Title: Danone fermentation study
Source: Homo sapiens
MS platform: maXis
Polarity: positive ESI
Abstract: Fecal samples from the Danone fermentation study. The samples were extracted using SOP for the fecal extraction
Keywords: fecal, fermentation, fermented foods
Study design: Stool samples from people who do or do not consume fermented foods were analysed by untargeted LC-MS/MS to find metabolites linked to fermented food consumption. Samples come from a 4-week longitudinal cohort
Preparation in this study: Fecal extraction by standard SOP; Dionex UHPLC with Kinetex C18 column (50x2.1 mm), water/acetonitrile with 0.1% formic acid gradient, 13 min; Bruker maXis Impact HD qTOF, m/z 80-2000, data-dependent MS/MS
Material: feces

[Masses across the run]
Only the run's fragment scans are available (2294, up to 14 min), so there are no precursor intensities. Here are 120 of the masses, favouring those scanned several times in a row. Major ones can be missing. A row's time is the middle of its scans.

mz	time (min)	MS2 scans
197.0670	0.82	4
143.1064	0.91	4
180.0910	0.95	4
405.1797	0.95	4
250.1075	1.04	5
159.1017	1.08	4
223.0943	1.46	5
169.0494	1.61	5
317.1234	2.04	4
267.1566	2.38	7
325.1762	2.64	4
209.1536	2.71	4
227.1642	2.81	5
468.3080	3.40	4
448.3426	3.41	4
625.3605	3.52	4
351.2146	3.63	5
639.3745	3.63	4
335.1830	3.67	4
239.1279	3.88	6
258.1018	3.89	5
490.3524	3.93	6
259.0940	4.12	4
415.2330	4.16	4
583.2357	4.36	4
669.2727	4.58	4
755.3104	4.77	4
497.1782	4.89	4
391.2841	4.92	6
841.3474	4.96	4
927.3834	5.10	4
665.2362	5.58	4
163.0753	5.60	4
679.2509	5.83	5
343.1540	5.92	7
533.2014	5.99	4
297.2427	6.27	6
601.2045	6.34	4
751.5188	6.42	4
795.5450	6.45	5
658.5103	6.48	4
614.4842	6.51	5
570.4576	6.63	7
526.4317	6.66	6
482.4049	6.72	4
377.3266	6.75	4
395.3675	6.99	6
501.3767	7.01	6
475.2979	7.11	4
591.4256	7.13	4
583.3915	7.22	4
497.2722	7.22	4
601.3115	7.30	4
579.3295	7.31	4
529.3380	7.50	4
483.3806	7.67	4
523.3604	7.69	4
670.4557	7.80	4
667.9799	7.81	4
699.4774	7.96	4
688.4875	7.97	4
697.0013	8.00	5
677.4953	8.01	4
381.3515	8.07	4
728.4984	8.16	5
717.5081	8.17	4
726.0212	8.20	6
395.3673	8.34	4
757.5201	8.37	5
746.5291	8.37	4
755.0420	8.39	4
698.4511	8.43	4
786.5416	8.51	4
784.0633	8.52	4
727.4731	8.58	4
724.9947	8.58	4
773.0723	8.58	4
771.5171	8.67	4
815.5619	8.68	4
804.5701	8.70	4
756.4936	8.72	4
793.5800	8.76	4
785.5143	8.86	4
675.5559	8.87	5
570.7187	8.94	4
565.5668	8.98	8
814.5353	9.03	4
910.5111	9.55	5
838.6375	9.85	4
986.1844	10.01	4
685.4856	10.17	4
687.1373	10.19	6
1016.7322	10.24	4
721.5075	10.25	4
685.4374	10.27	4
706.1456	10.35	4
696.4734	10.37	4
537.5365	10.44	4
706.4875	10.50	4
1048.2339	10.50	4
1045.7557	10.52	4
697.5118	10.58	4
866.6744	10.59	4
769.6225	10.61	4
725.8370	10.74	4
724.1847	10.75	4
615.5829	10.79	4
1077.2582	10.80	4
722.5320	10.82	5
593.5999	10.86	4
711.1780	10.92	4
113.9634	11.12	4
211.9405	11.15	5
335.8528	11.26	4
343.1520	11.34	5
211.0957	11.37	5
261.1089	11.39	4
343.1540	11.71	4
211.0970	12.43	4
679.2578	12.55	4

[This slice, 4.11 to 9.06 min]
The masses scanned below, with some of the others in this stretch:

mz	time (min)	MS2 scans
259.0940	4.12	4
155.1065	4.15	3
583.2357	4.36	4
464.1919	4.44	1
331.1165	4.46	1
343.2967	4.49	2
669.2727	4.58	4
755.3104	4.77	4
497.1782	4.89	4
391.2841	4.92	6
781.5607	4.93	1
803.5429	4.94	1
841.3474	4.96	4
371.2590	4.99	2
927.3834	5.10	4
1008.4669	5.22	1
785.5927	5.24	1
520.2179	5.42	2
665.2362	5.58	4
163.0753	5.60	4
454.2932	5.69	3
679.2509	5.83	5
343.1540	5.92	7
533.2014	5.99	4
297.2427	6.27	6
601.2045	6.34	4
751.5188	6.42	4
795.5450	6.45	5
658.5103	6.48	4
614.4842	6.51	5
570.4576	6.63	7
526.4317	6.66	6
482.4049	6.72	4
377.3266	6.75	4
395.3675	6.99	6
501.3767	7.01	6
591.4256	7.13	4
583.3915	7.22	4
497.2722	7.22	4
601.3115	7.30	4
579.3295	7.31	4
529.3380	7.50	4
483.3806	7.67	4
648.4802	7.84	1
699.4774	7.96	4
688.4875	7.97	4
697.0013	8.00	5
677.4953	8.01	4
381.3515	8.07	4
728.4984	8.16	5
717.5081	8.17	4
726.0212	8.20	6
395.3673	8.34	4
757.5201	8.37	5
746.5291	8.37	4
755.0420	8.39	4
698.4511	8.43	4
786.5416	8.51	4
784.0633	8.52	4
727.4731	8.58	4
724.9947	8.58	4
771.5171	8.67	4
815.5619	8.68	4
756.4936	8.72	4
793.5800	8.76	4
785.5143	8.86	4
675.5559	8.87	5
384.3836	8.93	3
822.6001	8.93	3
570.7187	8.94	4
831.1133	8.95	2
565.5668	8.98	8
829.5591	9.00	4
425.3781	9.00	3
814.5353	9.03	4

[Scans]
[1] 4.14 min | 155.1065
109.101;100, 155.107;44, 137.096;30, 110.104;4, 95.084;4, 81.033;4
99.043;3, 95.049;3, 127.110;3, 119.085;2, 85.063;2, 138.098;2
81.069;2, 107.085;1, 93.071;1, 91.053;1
Likely formula C9H14O2 ([M+H]+, ion C9H15O2+).
Peak formulas, by exact mass:
  155.107 = C9H15O2+ (precursor)
  137.096 = C9H13O+
  109.101 = C8H13+
Possible structures for C9H14O2 [M+H]+ (probability):
  0.43 2-nonen-4-olide, CCCCCC1C=CC(=O)O1
  0.05 2-butan-2-yl-2,3-dihydropyran-6-one, CCC(C)C1CC=CC(=O)O1
  0.03 2-butyl-3-methyl-2H-furan-5-one, CCCCC1OC(=O)C=C1C
  0.49 something else

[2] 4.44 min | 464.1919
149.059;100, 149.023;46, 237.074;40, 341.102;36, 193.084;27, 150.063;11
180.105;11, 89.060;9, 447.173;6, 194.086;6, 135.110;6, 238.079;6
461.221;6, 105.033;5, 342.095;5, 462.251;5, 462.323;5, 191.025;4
Likely formula C23H26O9 ([M+NH4]+, ion C23H30NO9+).
Peak formulas, by exact mass:
  149.059 = C9H9O2+
  149.023 = C8H5O3+
  105.033 = C7H5O+
  89.060 = C4H9O2+

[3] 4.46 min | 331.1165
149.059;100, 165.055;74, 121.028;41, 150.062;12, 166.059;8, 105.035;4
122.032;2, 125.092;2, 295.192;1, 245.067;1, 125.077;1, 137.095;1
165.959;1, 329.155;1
Likely formula C18H18O6 ([M+H]+, ion C18H19O6+). Class: Benzene and substituted derivatives.
Peak formulas, by exact mass:
  165.055 = C9H9O3+
  149.059 = C9H9O2+
  121.028 = C7H5O2+
Possible structures for C18H18O6 [M+H]+ (probability):
  0.15 O=C(OCCOCCOC(=O)c1ccc(O)cc1)c1ccccc1 (in silico)
  0.03 O=C(OCCOCCOC(=O)c1ccccc1O)c1ccccc1 (in silico)
  0.82 something else

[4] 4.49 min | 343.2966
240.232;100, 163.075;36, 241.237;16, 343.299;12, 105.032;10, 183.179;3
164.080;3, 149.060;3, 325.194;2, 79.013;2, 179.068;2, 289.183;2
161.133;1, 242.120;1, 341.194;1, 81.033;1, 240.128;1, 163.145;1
Composition C19H39N2O3+; not identified further.
Peak formulas, by exact mass:
  343.299 = C19H39N2O3+ (precursor)
  240.232 = C15H30NO+
  163.075 = C10H11O2+

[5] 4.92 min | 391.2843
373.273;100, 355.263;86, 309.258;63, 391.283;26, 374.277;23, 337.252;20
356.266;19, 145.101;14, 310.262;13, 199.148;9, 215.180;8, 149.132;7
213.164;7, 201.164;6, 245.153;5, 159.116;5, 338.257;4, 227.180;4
Putatively 12-Ketolithocholic acid (C24H38O4, [M+H]+): CC(CCC(=O)O)C1CCC2C3CCC4CC(O)CCC4(C)C3CC(=O)C12C.
Peak formulas, by exact mass:
  391.283 = C24H39O4+ (precursor)
  373.273 = C24H37O3+
  355.263 = C24H35O2+
  309.258 = C23H33+
  245.153 = C16H21O2+
  227.180 = C17H23+
  215.180 = C16H23+
  213.164 = C16H21+
  201.164 = C15H21+
  199.148 = C15H19+
  149.132 = C11H17+
  145.101 = C11H13+

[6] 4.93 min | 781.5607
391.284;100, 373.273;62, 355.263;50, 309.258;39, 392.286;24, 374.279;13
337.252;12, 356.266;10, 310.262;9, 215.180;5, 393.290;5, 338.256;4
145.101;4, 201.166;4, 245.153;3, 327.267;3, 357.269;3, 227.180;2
Comes out with scan 5, and together they fit one molecule, C24H38O4, as [M+H]+ there and [2M+H]+ here. The ion is then C48H77O8+.
Peak formulas, by exact mass:
  391.284 = C24H39O4+
  373.273 = C24H37O3+
  355.263 = C24H35O2+
  337.252 = C24H33O+
  309.258 = C23H33+
  215.180 = C16H23+

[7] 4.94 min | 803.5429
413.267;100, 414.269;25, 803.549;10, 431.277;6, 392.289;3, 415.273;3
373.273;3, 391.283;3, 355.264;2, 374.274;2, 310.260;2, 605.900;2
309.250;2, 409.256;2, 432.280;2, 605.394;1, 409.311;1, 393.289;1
Appears at about the same time as scan 5, and the two masses fit one molecule, C24H38O4, as [M+H]+ there and [2M+Na]+ here. So this ion is probably C48H76NaO8+.
Peak formulas, by exact mass:
  803.549 = C48H76NaO8+ (precursor)
  431.277 = C24H40NaO5+
  413.267 = C24H38NaO4+

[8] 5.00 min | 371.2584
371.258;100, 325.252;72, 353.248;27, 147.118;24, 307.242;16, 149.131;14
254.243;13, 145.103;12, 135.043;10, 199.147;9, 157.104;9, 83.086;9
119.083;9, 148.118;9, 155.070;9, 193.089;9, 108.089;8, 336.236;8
Composition C24H35O3+; not identified further.
Peak formulas, by exact mass:
  371.258 = C24H35O3+ (precursor)
  353.248 = C24H33O2+
  325.252 = C23H33O+
  307.242 = C23H31+
  199.147 = C15H19+
  155.070 = C8H11O3+
  147.118 = C11H15+
  83.086 = C6H11+

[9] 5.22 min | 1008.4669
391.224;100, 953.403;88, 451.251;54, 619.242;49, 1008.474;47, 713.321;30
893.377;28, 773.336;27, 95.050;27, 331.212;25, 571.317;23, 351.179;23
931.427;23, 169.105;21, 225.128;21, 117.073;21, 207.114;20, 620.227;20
Best ion formula, uncertain: C46H74NO23+. Another ion of the same compound would help confirm this.

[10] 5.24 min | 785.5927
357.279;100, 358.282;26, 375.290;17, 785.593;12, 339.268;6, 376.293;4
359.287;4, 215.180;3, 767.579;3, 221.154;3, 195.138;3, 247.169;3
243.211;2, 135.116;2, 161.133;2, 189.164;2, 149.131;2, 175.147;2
Composition C48H81O8+; not identified further. Class: Steroids and steroid derivatives.
Peak formulas, by exact mass:
  785.593 = C48H81O8+ (precursor)
  375.290 = C24H39O3+
  357.279 = C24H37O2+
  339.268 = C24H35O+

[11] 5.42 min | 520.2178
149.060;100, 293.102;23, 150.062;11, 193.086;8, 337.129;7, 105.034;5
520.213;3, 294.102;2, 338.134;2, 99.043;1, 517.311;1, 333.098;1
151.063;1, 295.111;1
Likely formula C26H30O10 ([M+NH4]+, ion C26H34NO10+).
Peak formulas, by exact mass:
  520.213 = C26H34NO10+ (precursor)
  337.129 = C17H21O7+
  293.102 = C15H17O6+
  193.086 = C11H13O3+
  149.060 = C9H9O2+
  105.034 = C7H5O+
Possible structures for C26H30O10 [M+NH4]+ (probability):
  0.23 O=C(CCC(=O)OCCOCCOC(=O)c1ccccc1)OCCOCCOC(=O)c1ccccc1 (in silico)
  0.77 something else

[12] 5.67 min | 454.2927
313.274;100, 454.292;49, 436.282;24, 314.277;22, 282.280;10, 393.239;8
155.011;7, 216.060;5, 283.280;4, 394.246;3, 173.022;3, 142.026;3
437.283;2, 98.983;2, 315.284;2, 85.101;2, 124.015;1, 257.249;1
[M+H]+ of LPE 16:0, C21H44NO7P (rule-based lipid annotation).
Peak formulas, by exact mass:
  454.292 = C21H45NO7P+ (precursor)
  436.282 = C21H43NO6P+
  313.274 = C19H37O3+
  282.280 = C18H36NO+
  155.011 = C3H8O5P+

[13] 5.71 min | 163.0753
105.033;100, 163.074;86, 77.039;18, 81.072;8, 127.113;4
Likely formula C10H10O2 ([M+H]+, ion C10H11O2+).
Peak formulas, by exact mass:
  163.074 = C10H11O2+ (precursor)
  105.033 = C7H5O+
  77.039 = C6H5+
Possible structures for C10H10O2 [M+H]+ (probability):
  0.18 Benzoylacetone, CC(=O)CC(=O)c1ccccc1
  0.13 1-(7-methoxycyclohepta-1,3,4,6-tetraen-1-yl)ethanone, COC1=CC=C=CC=C1C(C)=O
  0.11 [6-(2-methoxyethenyl)cyclohexa-2,4-dien-1-ylidene]methanone, COC=CC1C=CC=CC1=C=O
  0.07 Allyl benzoate, C=CCOC(=O)c1ccccc1
  0.51 something else

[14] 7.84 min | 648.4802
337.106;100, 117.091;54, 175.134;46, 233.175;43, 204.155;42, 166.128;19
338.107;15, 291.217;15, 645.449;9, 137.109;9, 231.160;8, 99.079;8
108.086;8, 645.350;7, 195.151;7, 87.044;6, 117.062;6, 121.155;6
Fragments with one fitting formula: 117.091 C6H13O2+, 87.044 C4H7O2+.

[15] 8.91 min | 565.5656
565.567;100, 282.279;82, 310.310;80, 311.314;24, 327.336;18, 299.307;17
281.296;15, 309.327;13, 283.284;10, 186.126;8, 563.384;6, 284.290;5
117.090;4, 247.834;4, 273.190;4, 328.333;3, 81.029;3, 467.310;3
[M+H]+ of C36H72N2O2; probably N-[2-(hexadecanoylamino)ethyl]octadecanamide, CCCCCCCCCCCCCCCCCC(=O)NCCNC(=O)CCCCCCCCCCCCCCC or a near isomer.

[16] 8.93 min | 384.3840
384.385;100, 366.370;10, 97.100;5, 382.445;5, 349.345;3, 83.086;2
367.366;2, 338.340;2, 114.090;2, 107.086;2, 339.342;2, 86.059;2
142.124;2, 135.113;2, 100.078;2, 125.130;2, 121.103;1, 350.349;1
Best ion formula, uncertain: C24H50NO2+.

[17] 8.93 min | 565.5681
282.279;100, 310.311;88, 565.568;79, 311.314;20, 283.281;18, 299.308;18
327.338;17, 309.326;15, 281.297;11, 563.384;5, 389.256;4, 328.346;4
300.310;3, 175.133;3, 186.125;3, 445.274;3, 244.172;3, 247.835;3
[M+H]+ of C36H72N2O2; probably N-[2-(hexadecanoylamino)ethyl]octadecanamide, CCCCCCCCCCCCCCCCCC(=O)NCCNC(=O)CCCCCCCCCCCCCCC or a near isomer.
Peak formulas, by exact mass:
  565.568 = C36H73N2O2+ (precursor)
  327.338 = C20H43N2O+
  310.311 = C20H40NO+
  309.326 = C20H41N2+
  282.279 = C18H36NO+

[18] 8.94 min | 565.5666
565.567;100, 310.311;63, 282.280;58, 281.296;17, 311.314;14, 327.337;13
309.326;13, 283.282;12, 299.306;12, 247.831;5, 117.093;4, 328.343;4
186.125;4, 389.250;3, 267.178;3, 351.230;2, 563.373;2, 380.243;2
[M+H]+ of C36H72N2O2; probably N-[2-(hexadecanoylamino)ethyl]octadecanamide, CCCCCCCCCCCCCCCCCC(=O)NCCNC(=O)CCCCCCCCCCCCCCC or a near isomer.
Peak formulas, by exact mass:
  565.567 = C36H73N2O2+ (precursor)
  327.337 = C20H43N2O+
  310.311 = C20H40NO+
  309.326 = C20H41N2+
  299.306 = C18H39N2O+
  282.280 = C18H36NO+
  281.296 = C18H37N2+

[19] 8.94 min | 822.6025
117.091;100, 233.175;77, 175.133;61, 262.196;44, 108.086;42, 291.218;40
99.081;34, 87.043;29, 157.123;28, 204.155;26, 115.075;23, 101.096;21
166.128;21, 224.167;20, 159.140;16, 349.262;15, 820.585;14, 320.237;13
Fragments with one fitting formula: 157.123 C9H17O2+, 117.091 C6H13O2+, 101.096 C6H13O+.

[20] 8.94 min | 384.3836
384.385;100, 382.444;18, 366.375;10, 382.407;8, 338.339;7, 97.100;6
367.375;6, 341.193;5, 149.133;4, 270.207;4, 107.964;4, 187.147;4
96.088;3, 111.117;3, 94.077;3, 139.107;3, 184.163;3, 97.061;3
Composition C24H50NO2+; not identified further.

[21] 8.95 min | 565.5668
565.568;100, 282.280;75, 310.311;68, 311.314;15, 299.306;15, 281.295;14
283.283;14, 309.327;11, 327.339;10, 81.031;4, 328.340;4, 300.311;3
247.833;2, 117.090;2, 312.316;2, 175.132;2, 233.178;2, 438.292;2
[M+H]+ of C36H72N2O2; probably N-[2-(hexadecanoylamino)ethyl]octadecanamide, CCCCCCCCCCCCCCCCCC(=O)NCCNC(=O)CCCCCCCCCCCCCCC or a near isomer.
Peak formulas, by exact mass:
  565.568 = C36H73N2O2+ (precursor)
  310.311 = C20H40NO+
  309.327 = C20H41N2+
  299.306 = C18H39N2O+
  282.280 = C18H36NO+
  281.295 = C18H37N2+

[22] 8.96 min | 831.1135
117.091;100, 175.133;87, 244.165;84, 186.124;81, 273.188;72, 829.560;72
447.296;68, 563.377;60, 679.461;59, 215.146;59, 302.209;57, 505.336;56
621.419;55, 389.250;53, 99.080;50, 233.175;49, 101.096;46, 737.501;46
Fragments with one fitting formula: 99.080 C6H11O+.

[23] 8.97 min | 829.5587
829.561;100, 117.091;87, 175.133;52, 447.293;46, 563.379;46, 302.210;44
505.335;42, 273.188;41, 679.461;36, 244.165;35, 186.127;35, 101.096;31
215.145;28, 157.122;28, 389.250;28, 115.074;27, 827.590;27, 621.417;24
Fragments with one fitting formula: 157.122 C9H17O2+, 117.091 C6H13O2+, 101.096 C6H13O+.

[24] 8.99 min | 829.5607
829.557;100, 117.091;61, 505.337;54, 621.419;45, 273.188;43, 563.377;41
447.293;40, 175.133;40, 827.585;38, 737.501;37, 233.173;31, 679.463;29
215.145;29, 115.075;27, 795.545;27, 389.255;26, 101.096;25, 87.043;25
Fragments with one fitting formula: 117.091 C6H13O2+, 115.075 C6H11O2+, 101.096 C6H13O+.

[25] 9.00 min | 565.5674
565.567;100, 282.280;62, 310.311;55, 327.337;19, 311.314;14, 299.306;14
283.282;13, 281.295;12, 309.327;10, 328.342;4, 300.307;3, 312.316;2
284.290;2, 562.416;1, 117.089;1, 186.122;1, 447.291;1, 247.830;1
[M+H]+ of C36H72N2O2; probably N-[2-(hexadecanoylamino)ethyl]octadecanamide, CCCCCCCCCCCCCCCCCC(=O)NCCNC(=O)CCCCCCCCCCCCCCC or a near isomer. Class: Fatty Acyls.
Peak formulas, by exact mass:
  565.567 = C36H73N2O2+ (precursor)
  327.337 = C20H43N2O+
  310.311 = C20H40NO+
  309.327 = C20H41N2+
  299.306 = C18H39N2O+
  282.280 = C18H36NO+
  281.295 = C18H37N2+

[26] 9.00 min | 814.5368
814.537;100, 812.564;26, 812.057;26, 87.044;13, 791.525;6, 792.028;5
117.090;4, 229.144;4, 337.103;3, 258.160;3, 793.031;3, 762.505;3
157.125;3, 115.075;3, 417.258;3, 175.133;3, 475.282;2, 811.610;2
Fragments with one fitting formula: 115.075 C6H11O2+, 87.044 C4H7O2+.

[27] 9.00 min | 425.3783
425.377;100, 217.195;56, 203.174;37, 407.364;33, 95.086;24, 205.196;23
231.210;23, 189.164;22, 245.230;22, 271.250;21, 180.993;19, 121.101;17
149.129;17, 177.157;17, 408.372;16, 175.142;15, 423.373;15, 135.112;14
Composition C30H49O+; not identified further.

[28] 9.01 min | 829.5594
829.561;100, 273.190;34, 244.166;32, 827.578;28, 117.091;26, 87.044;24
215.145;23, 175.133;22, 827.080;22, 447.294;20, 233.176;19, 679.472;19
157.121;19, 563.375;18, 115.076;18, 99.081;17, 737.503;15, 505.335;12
Fragments with one fitting formula: 117.091 C6H13O2+, 115.076 C6H11O2+, 99.081 C6H11O+, 87.044 C4H7O2+.

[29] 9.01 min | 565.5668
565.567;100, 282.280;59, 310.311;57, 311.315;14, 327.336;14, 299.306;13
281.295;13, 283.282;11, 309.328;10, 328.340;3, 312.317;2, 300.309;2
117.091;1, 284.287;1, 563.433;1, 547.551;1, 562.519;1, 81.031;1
[M+H]+ of C36H72N2O2; probably N-[2-(hexadecanoylamino)ethyl]octadecanamide, CCCCCCCCCCCCCCCCCC(=O)NCCNC(=O)CCCCCCCCCCCCCCC or a near isomer.
Peak formulas, by exact mass:
  565.567 = C36H73N2O2+ (precursor)
  310.311 = C20H40NO+
  299.306 = C18H39N2O+
  282.280 = C18H36NO+
  281.295 = C18H37N2+

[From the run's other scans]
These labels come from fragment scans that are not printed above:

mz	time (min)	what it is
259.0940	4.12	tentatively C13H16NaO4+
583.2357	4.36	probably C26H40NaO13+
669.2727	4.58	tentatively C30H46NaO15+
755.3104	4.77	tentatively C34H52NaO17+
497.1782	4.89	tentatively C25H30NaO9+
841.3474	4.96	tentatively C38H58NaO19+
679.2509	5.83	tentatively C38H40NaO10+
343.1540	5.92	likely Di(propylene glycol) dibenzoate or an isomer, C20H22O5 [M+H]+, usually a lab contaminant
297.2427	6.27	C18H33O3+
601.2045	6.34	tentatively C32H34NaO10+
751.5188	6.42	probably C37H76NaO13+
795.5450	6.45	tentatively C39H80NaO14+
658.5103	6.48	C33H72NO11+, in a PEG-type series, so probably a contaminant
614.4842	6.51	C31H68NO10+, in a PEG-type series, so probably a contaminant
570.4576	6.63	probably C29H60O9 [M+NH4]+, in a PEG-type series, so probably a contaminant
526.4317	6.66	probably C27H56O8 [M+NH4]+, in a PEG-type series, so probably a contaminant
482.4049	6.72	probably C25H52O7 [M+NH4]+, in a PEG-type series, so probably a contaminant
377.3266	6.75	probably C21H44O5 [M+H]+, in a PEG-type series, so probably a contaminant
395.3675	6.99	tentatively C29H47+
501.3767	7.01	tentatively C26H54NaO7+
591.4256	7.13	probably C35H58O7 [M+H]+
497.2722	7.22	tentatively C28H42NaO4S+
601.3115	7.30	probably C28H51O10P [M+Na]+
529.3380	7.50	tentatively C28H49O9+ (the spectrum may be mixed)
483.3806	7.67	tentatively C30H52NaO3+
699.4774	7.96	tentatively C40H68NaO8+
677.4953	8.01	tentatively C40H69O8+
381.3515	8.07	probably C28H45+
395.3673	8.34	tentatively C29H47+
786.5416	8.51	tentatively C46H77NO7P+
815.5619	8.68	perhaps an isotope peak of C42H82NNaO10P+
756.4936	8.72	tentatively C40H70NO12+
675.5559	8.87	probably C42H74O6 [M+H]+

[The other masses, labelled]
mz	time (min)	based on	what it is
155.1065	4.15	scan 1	probably C9H14O2 [M+H]+
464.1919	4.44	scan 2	probably C23H26O9 [M+NH4]+
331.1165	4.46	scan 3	probably C18H18O6 [M+H]+
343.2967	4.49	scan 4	C19H39N2O3+
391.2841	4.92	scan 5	putatively 12-Ketolithocholic acid, C24H38O4 [M+H]+
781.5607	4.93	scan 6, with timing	probably [2M+H]+ of the molecule that gives 391.2841 (putatively 12-Ketolithocholic acid)
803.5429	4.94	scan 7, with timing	probably [2M+Na]+ of the molecule that gives 391.2841 (putatively 12-Ketolithocholic acid)
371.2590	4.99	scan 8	C24H35O3+
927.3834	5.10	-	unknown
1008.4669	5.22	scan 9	tentatively C46H74NO23+
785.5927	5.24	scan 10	C48H81O8+
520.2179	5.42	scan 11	probably C26H30O10 [M+NH4]+
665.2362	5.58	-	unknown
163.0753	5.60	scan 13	probably C10H10O2 [M+H]+
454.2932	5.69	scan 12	LPE 16:0, C21H44NO7P [M+H]+
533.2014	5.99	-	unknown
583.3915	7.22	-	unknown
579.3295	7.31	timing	probably [M+H]+ of the molecule that gives 601.3115 (C28H51O10P)
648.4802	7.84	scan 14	unknown
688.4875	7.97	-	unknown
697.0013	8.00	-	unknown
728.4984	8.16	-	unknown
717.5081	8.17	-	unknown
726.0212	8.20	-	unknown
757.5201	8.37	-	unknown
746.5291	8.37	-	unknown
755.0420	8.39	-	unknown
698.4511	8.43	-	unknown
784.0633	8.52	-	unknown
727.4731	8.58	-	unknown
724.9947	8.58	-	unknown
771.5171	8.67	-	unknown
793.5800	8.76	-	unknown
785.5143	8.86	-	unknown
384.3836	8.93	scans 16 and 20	tentatively C24H50NO2+
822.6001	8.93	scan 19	unknown
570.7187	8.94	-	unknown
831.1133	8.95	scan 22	unknown
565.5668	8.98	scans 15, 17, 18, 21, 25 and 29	likely N-[2-(hexadecanoylamino)ethyl]octadecanamide or an isomer, C36H72N2O2 [M+H]+, usually a lab contaminant
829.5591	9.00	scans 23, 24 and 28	unknown
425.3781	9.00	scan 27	probably C30H49O+
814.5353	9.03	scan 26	unknown

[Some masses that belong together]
- At 4.92 min, 3 masses probably come from one molecule, putatively 12-Ketolithocholic acid (C24H38O4): 391.2841 [M+H]+, 781.5607 [2M+H]+ and 803.5429 [2M+Na]+.
- At 7.30 min, 2 masses probably come from one molecule, C28H51O10P: 601.3115 [M+Na]+ and 579.3295 [M+H]+.